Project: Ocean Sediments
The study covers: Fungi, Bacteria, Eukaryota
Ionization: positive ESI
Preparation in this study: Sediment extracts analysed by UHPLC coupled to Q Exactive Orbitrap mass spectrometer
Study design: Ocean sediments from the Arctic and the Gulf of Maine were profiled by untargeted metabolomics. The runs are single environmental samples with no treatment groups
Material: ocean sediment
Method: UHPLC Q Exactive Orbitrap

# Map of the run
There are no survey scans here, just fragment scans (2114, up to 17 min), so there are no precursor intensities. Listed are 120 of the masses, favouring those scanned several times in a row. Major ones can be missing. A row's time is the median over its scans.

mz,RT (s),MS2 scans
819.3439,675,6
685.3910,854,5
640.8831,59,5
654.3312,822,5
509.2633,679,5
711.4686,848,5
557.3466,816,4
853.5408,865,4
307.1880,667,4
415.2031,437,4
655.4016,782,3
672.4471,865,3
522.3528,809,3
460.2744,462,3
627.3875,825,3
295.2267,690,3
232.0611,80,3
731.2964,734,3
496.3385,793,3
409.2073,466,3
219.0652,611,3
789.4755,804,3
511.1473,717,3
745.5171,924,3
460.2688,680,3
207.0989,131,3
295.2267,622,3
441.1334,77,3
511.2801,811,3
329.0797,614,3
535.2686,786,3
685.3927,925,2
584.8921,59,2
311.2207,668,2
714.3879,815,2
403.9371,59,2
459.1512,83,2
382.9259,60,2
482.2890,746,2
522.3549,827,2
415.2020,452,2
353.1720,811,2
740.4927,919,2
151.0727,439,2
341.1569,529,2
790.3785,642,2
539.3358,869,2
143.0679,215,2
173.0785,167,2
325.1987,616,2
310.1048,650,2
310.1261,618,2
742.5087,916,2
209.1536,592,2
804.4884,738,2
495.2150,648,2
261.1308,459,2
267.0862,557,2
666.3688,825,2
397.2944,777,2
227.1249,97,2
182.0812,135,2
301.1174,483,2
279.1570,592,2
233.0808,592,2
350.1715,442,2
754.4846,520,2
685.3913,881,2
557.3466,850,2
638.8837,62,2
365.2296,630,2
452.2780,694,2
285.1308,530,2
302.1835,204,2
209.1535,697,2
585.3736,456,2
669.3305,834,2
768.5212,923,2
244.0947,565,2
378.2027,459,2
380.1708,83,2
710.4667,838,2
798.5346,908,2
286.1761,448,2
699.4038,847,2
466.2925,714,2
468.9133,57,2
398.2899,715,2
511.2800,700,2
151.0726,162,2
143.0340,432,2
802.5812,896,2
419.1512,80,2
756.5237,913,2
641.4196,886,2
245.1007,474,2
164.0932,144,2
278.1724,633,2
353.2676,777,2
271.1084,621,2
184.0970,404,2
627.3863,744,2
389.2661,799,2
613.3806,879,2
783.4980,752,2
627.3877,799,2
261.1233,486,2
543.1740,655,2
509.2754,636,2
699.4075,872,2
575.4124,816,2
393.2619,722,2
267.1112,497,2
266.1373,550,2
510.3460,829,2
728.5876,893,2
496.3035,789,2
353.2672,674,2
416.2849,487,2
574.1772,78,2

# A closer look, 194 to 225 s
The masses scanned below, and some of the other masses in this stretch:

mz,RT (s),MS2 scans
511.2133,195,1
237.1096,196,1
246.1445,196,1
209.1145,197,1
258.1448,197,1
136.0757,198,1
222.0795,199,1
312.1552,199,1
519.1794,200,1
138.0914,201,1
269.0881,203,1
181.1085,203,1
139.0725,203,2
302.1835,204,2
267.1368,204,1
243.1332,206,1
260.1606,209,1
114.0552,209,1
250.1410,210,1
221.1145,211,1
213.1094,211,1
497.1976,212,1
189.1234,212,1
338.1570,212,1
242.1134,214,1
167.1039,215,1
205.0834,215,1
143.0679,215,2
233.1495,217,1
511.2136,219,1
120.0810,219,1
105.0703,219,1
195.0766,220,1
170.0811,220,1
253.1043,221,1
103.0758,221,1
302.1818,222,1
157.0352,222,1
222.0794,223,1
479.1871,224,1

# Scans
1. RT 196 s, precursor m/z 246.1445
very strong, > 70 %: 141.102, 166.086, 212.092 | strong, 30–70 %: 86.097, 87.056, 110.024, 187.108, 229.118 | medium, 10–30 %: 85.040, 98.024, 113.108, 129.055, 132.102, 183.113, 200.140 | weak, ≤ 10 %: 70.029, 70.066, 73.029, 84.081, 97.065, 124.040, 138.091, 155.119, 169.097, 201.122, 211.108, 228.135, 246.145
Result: Likely formula C10H19N3O4 ([M+H]+, ion C10H20N3O4+). Confidence 0.99. Class: Carboxylic acids and derivatives.
Fragment ions: 246.145: precursor | 229.118: C10H17N2O4+ (NH3 lost) | 228.135: C10H18N3O3+ (H2O lost) | 211.108: C10H15N2O3+ (H2O + NH3 lost) | 200.140: C9H18N3O2+ (CH2O2 lost) | 187.108: C8H15N2O3+ (C2H5NO lost) | 183.113: C9H15N2O2+ (CH5NO2 lost) | 169.097: C8H13N2O2+ (C2H7NO2 lost) | 166.086: C9H12NO2+ | 155.119: C8H15N2O+ (C2H5NO3 lost) | 141.102: C7H13N2O+ | 132.102: C6H14NO2+ | 129.055: C6H9O3+ | 124.040: C6H6NO2+ | 113.108: C6H13N2+ | 110.024: C5H4NO2+ | 98.024: C4H4NO2+ | 87.056: C3H7N2O+ | 86.097: C5H12N+ | 85.040: C3H5N2O+ | 73.029: C3H5O2+ | 70.029: C3H4NO+
Ranked candidates for C10H19N3O4 [M+H]+: Asparaginyl-Isoleucine, CCC(C)C(NC(=O)C(N)CC(N)=O)C(=O)O 0.18 | Asn-Leu, CC(C)CC(NC(=O)C(N)CC(N)=O)C(=O)O 0.04 | none of these 0.78

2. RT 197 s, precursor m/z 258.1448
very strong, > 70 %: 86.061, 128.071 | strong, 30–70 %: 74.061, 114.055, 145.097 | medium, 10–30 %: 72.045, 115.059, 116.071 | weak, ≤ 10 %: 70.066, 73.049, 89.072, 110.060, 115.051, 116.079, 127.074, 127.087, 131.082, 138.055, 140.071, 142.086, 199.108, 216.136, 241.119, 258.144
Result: Likely formula C11H19N3O4 ([M+H]+, ion C11H20N3O4+). Confidence 0.84. Class: Carboxylic acids and derivatives.
Fragment ions: 258.144: precursor | 199.108: C9H15N2O3+ (C2H5NO lost) | 145.097: C6H13N2O2+ | 140.071: C7H10NO2+ | 138.055: C7H8NO2+ | 128.071: C6H10NO2+ | 116.071: C5H10NO2+ | 114.055: C5H8NO2+ | 86.061: C4H8NO+ | 74.061: C3H8NO+ | 72.045: C3H6NO+

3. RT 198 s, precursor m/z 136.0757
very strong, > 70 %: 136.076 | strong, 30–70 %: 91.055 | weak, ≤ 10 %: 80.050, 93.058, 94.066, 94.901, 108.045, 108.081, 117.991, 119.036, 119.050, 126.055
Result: The ion is C8H10NO+. Confidence 1.00. Class: Benzene and substituted derivatives.
Fragment ions: 136.076: precursor | 119.050: C8H7O+ (NH3 lost) | 108.081: C7H10N+ (CO lost) | 94.066: C6H8N+ (C2H2O lost) | 91.055: C7H7+ (CH3NO lost)

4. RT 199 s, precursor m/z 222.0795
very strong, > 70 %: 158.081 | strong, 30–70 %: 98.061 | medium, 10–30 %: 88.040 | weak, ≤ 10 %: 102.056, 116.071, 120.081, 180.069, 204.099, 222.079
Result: Likely formula C8H15NO4S ([M+H]+, ion C8H16NO4S+). Confidence 0.99. Class: Carboxylic acids and derivatives.
Fragment ions: 222.079: precursor | 158.081: C7H12NO3+ (CH4OS lost) | 116.071: C5H10NO2+ | 98.061: C5H8NO+ | 88.040: C3H6NO2+

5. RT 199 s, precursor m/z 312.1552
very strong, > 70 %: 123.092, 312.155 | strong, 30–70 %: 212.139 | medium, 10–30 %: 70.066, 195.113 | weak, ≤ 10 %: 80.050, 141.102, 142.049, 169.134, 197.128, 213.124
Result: Formula candidates: C14H22N3O5+, score 0.89. If right, neutral C14H21N3O5, [M+H]+. Assuming C14H22N3O5+: assigned product ions: 213.124 C10H17N2O3+, 212.139 C10H18N3O2+, 195.113 C10H15N2O2+, 123.092 C7H11N2+, 70.066 C4H8N+.

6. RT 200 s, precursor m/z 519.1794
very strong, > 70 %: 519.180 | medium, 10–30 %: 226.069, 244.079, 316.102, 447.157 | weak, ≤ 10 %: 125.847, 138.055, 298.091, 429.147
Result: Likely (NAG)(NAM)-None, CC(=O)NC1C(OC2C(CO)OC(O)C(NC(C)=O)C2OC(C)C(=O)O)OC(CO)C(O)C1O (C19H32N2O13, [M+Na]+). Confidence 0.73. Class: Organooxygen compounds.
Fragment ions: 519.180: precursor | 316.102: C11H19NNaO8+ | 298.091: C11H17NNaO7+ | 244.079: C8H15NNaO6+ | 226.069: C8H13NNaO5+ | 138.055: C7H8NO2+
Ranked candidates for C19H32N2O13 [M+Na]+: (NAG)(NAM)-None, CC(=O)NC1C(OC2C(CO)OC(O)C(NC(C)=O)C2OC(C)C(=O)O)OC(CO)C(O)C1O 0.73 | CC(=O)NC(C=O)C(OC(C)C(=O)O)C(OC1OC(CO)C(O)C(O)C1NC(C)=O)C(O)CO 0.10 | beta-MurNAc-(1->4)-GlcpNAc, CC(=O)NC1C(O)OC(CO)C(OC2OC(CO)C(O)C(OC(C)C(=O)O)C2NC(C)=O)C1O 0.03 | none of these 0.14

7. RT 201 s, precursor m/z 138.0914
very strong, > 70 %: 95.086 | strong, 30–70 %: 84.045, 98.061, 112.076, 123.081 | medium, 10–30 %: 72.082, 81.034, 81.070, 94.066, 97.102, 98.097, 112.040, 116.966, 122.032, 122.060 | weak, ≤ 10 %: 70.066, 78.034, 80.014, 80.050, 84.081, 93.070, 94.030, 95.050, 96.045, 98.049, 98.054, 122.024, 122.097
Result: The ion is C8H12NO+. Confidence 0.96.
Fragment ions: 122.060: C7H8NO+ (CH4 lost) | 112.076: C6H10NO+ (C2H2 lost) | 98.061: C5H8NO+ (C3H4 lost) | 96.045: C5H6NO+ (C3H6 lost) | 95.086: C7H11+ (HNCO lost) | 95.050: C6H7O+ (C2H5N lost) | 94.066: C6H8N+ (C2H4O lost) | 94.030: C5H4NO+ (C3H8 lost) | 93.070: C7H9+ (CH3NO lost) | 84.081: C5H10N+ (C3H2O lost) | 84.045: C4H6NO+ (C4H6 lost) | 81.070: C6H9+ (C2H3NO lost) | 81.034: C5H5O+ (C3H7N lost) | 80.050: C5H6N+ (C3H6O lost) | 80.014: C4H2NO+ (C4H10 lost) | 78.034: C5H4N+ (C3H8O lost) | 72.082: C4H10N+ (C4H2O lost) | 70.066: C4H8N+ (C4H4O lost)

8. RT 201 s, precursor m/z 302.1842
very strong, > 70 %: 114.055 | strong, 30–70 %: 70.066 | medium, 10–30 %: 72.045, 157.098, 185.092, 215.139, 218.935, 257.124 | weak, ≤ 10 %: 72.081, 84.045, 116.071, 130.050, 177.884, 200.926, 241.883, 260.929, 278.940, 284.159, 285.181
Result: Small ions: 157.098 C7H13N2O2+, 116.071 C5H10NO2+, 114.055 C5H8NO2+, 72.081 C4H10N+, 72.045 C3H6NO+.

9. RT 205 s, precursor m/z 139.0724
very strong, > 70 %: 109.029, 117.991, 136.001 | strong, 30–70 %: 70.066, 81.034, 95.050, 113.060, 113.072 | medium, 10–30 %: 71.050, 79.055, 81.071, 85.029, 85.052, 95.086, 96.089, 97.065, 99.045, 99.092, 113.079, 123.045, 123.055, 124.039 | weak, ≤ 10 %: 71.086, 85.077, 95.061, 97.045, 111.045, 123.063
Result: Small ions: 97.065 C6H9O+, 71.086 C5H11+, 71.050 C4H7O+.

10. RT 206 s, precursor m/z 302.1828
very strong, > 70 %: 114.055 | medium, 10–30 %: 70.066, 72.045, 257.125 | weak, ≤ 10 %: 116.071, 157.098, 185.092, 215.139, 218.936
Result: Neutral losses: C2H7N to 257.125. Small ions: 114.055 C5H8NO2+, 70.066 C4H8N+.

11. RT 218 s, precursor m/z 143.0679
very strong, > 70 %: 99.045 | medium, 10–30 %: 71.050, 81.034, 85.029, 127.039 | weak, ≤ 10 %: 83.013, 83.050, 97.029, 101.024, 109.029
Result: Small ions: 99.045 C5H7O2+, 85.029 C4H5O2+, 83.013 C4H3O2+, 71.050 C4H7O+. Formula candidates: C5H12NaO3+, score 0.18.

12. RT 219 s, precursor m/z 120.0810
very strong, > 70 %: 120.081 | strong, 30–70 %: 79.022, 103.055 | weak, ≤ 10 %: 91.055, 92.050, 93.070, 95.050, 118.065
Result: The ion is C8H10N+. Confidence 1.00.
Fragment ions: 120.081: precursor | 103.055: C8H7+ (NH3 lost) | 93.070: C7H9+ (HCN lost) | 92.050: C6H6N+ (C2H4 lost) | 91.055: C7H7+ (CH3N lost)

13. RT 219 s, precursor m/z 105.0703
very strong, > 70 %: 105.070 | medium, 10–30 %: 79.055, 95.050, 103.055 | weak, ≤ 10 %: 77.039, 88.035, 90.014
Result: The ion is C8H9+.

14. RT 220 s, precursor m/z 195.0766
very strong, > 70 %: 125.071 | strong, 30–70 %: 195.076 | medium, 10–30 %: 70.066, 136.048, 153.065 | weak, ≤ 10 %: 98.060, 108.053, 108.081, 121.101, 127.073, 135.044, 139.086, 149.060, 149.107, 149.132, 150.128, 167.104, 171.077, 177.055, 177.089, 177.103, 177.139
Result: The ion is C9H11N2O3+. Confidence 0.98.
Fragment ions: 195.076: precursor | 153.065: C7H9N2O2+ (C2H2O lost) | 135.044: C8H7O2+ (CH4N2O lost) | 125.071: C6H9N2O+ (C3H2O2 lost) | 70.066: C4H8N+
Ranked candidates for C9H12N2O4 [M+H-H2O]+: O=C(O)CC1NC(=O)C2CCCN2C1=O 0.45 | none of these 0.55

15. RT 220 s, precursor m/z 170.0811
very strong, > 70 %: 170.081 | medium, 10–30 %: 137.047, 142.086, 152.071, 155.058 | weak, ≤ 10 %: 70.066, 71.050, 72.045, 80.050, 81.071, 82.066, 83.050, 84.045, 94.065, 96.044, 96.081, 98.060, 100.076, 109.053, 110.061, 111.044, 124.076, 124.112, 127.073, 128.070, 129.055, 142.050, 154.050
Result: The ion is C8H12NO3+. Confidence 1.00.
Fragment ions: 170.081: precursor | 155.058: C7H9NO3+• | 154.050: C7H8NO3+ (CH4 lost) | 152.071: C8H10NO2+ (H2O lost) | 142.086: C7H12NO2+ (CO lost) | 142.050: C6H8NO3+ (C2H4 lost) | 137.047: C7H7NO2+• | 129.055: C6H9O3+ (C2H3N lost) | 128.070: C6H10NO2+ (C2H2O lost) | 124.076: C7H10NO+ (CH2O2 lost) | 111.044: C6H7O2+ (C2H5NO lost) | 110.061: C6H8NO+ (C2H4O2 lost) | 109.053: C6H7NO+• | 100.076: C5H10NO+ (C3H2O2 lost) | 98.060: C5H8NO+ (C3H4O2 lost) | 96.081: C6H10N+ (C2H2O3 lost) | 96.044: C5H6NO+ (C3H6O2 lost) | 94.065: C6H8N+ (C2H4O3 lost) | 84.045: C4H6NO+ (C4H6O2 lost) | 83.050: C5H7O+ (C3H5NO2 lost) | 82.066: C5H8N+ (C3H4O3 lost) | 81.071: C6H9+ (C2H3NO3 lost) | 80.050: C5H6N+ (C3H6O3 lost) | 72.045: C3H6NO+ (C5H6O2 lost) | 71.050: C4H7O+ (C4H5NO2 lost) | 70.066: C4H8N+

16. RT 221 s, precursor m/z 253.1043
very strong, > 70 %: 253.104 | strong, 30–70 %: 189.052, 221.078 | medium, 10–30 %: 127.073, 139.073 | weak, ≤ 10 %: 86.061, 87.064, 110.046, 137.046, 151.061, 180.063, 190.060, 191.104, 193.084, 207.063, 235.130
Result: Neutral losses: CH4O to 221.078. Formula candidates: C9H13N6O3+, score 0.83. If right, neutral C9H12N6O3, [M+H]+. Assuming C9H13N6O3+: fragment formulas: 221.078 C8H9N6O2+, 207.063 C7H7N6O2+, 189.052 C7H5N6O+, 137.046 C5H5N4O+, 86.061 C4H8NO+.

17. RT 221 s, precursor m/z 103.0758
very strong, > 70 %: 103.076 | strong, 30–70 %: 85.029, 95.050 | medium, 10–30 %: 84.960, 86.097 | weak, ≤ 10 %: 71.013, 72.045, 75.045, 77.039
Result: Small ions: 72.045 C3H6NO+.

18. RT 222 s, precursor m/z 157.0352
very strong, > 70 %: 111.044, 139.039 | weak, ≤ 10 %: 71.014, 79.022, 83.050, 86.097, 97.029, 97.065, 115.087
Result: Unknown.

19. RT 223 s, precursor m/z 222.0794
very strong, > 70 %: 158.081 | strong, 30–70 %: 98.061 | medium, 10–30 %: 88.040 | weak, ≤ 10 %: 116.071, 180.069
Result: Likely formula C8H15NO4S ([M+H]+, ion C8H16NO4S+). Confidence 0.99. Class: Carboxylic acids and derivatives.
Fragment ions: 158.081: C7H12NO3+ (CH4OS lost) | 116.071: C5H10NO2+ | 98.061: C5H8NO+ | 88.040: C3H6NO2+

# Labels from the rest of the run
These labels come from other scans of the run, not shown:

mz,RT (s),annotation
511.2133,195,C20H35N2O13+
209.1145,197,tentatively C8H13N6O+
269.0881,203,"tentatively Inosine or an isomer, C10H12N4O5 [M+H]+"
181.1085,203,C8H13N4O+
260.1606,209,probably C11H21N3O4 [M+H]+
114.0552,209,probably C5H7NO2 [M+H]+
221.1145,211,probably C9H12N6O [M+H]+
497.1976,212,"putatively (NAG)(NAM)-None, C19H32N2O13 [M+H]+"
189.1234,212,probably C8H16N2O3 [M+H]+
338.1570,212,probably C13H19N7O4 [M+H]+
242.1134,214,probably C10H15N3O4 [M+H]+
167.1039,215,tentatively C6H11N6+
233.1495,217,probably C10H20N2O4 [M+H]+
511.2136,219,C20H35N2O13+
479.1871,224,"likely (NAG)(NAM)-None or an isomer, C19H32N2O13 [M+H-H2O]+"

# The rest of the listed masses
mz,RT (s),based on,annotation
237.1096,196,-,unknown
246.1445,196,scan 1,probably C10H19N3O4 [M+H]+
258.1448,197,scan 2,probably C11H19N3O4 [M+H]+
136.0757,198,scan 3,C8H10NO+
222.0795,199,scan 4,probably C8H15NO4S [M+H]+
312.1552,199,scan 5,unknown
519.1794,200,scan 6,"likely (NAG)(NAM)-None, C19H32N2O13 [M+Na]+"
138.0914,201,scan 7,C8H12NO+
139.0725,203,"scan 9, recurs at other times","unknown (perhaps background, or a peak's tail)"
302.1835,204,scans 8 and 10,unknown
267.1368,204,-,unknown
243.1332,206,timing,probably [M+H-NH3]+ of the molecule that gives 260.1606 (C11H21N3O4)
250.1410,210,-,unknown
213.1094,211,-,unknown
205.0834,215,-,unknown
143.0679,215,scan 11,unknown
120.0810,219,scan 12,C8H10N+
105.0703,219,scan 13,probably C8H9+
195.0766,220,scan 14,C9H11N2O3+
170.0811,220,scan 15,C8H12NO3+
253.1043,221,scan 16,unknown
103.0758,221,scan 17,unknown
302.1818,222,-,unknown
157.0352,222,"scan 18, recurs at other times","unknown (perhaps background, or a peak's tail)"
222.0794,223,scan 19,probably C8H15NO4S [M+H]+

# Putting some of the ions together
- At 209 s, 2 masses probably come from one molecule, C11H21N3O4: 260.1606 [M+H]+ and 243.1332 [M+H-NH3]+.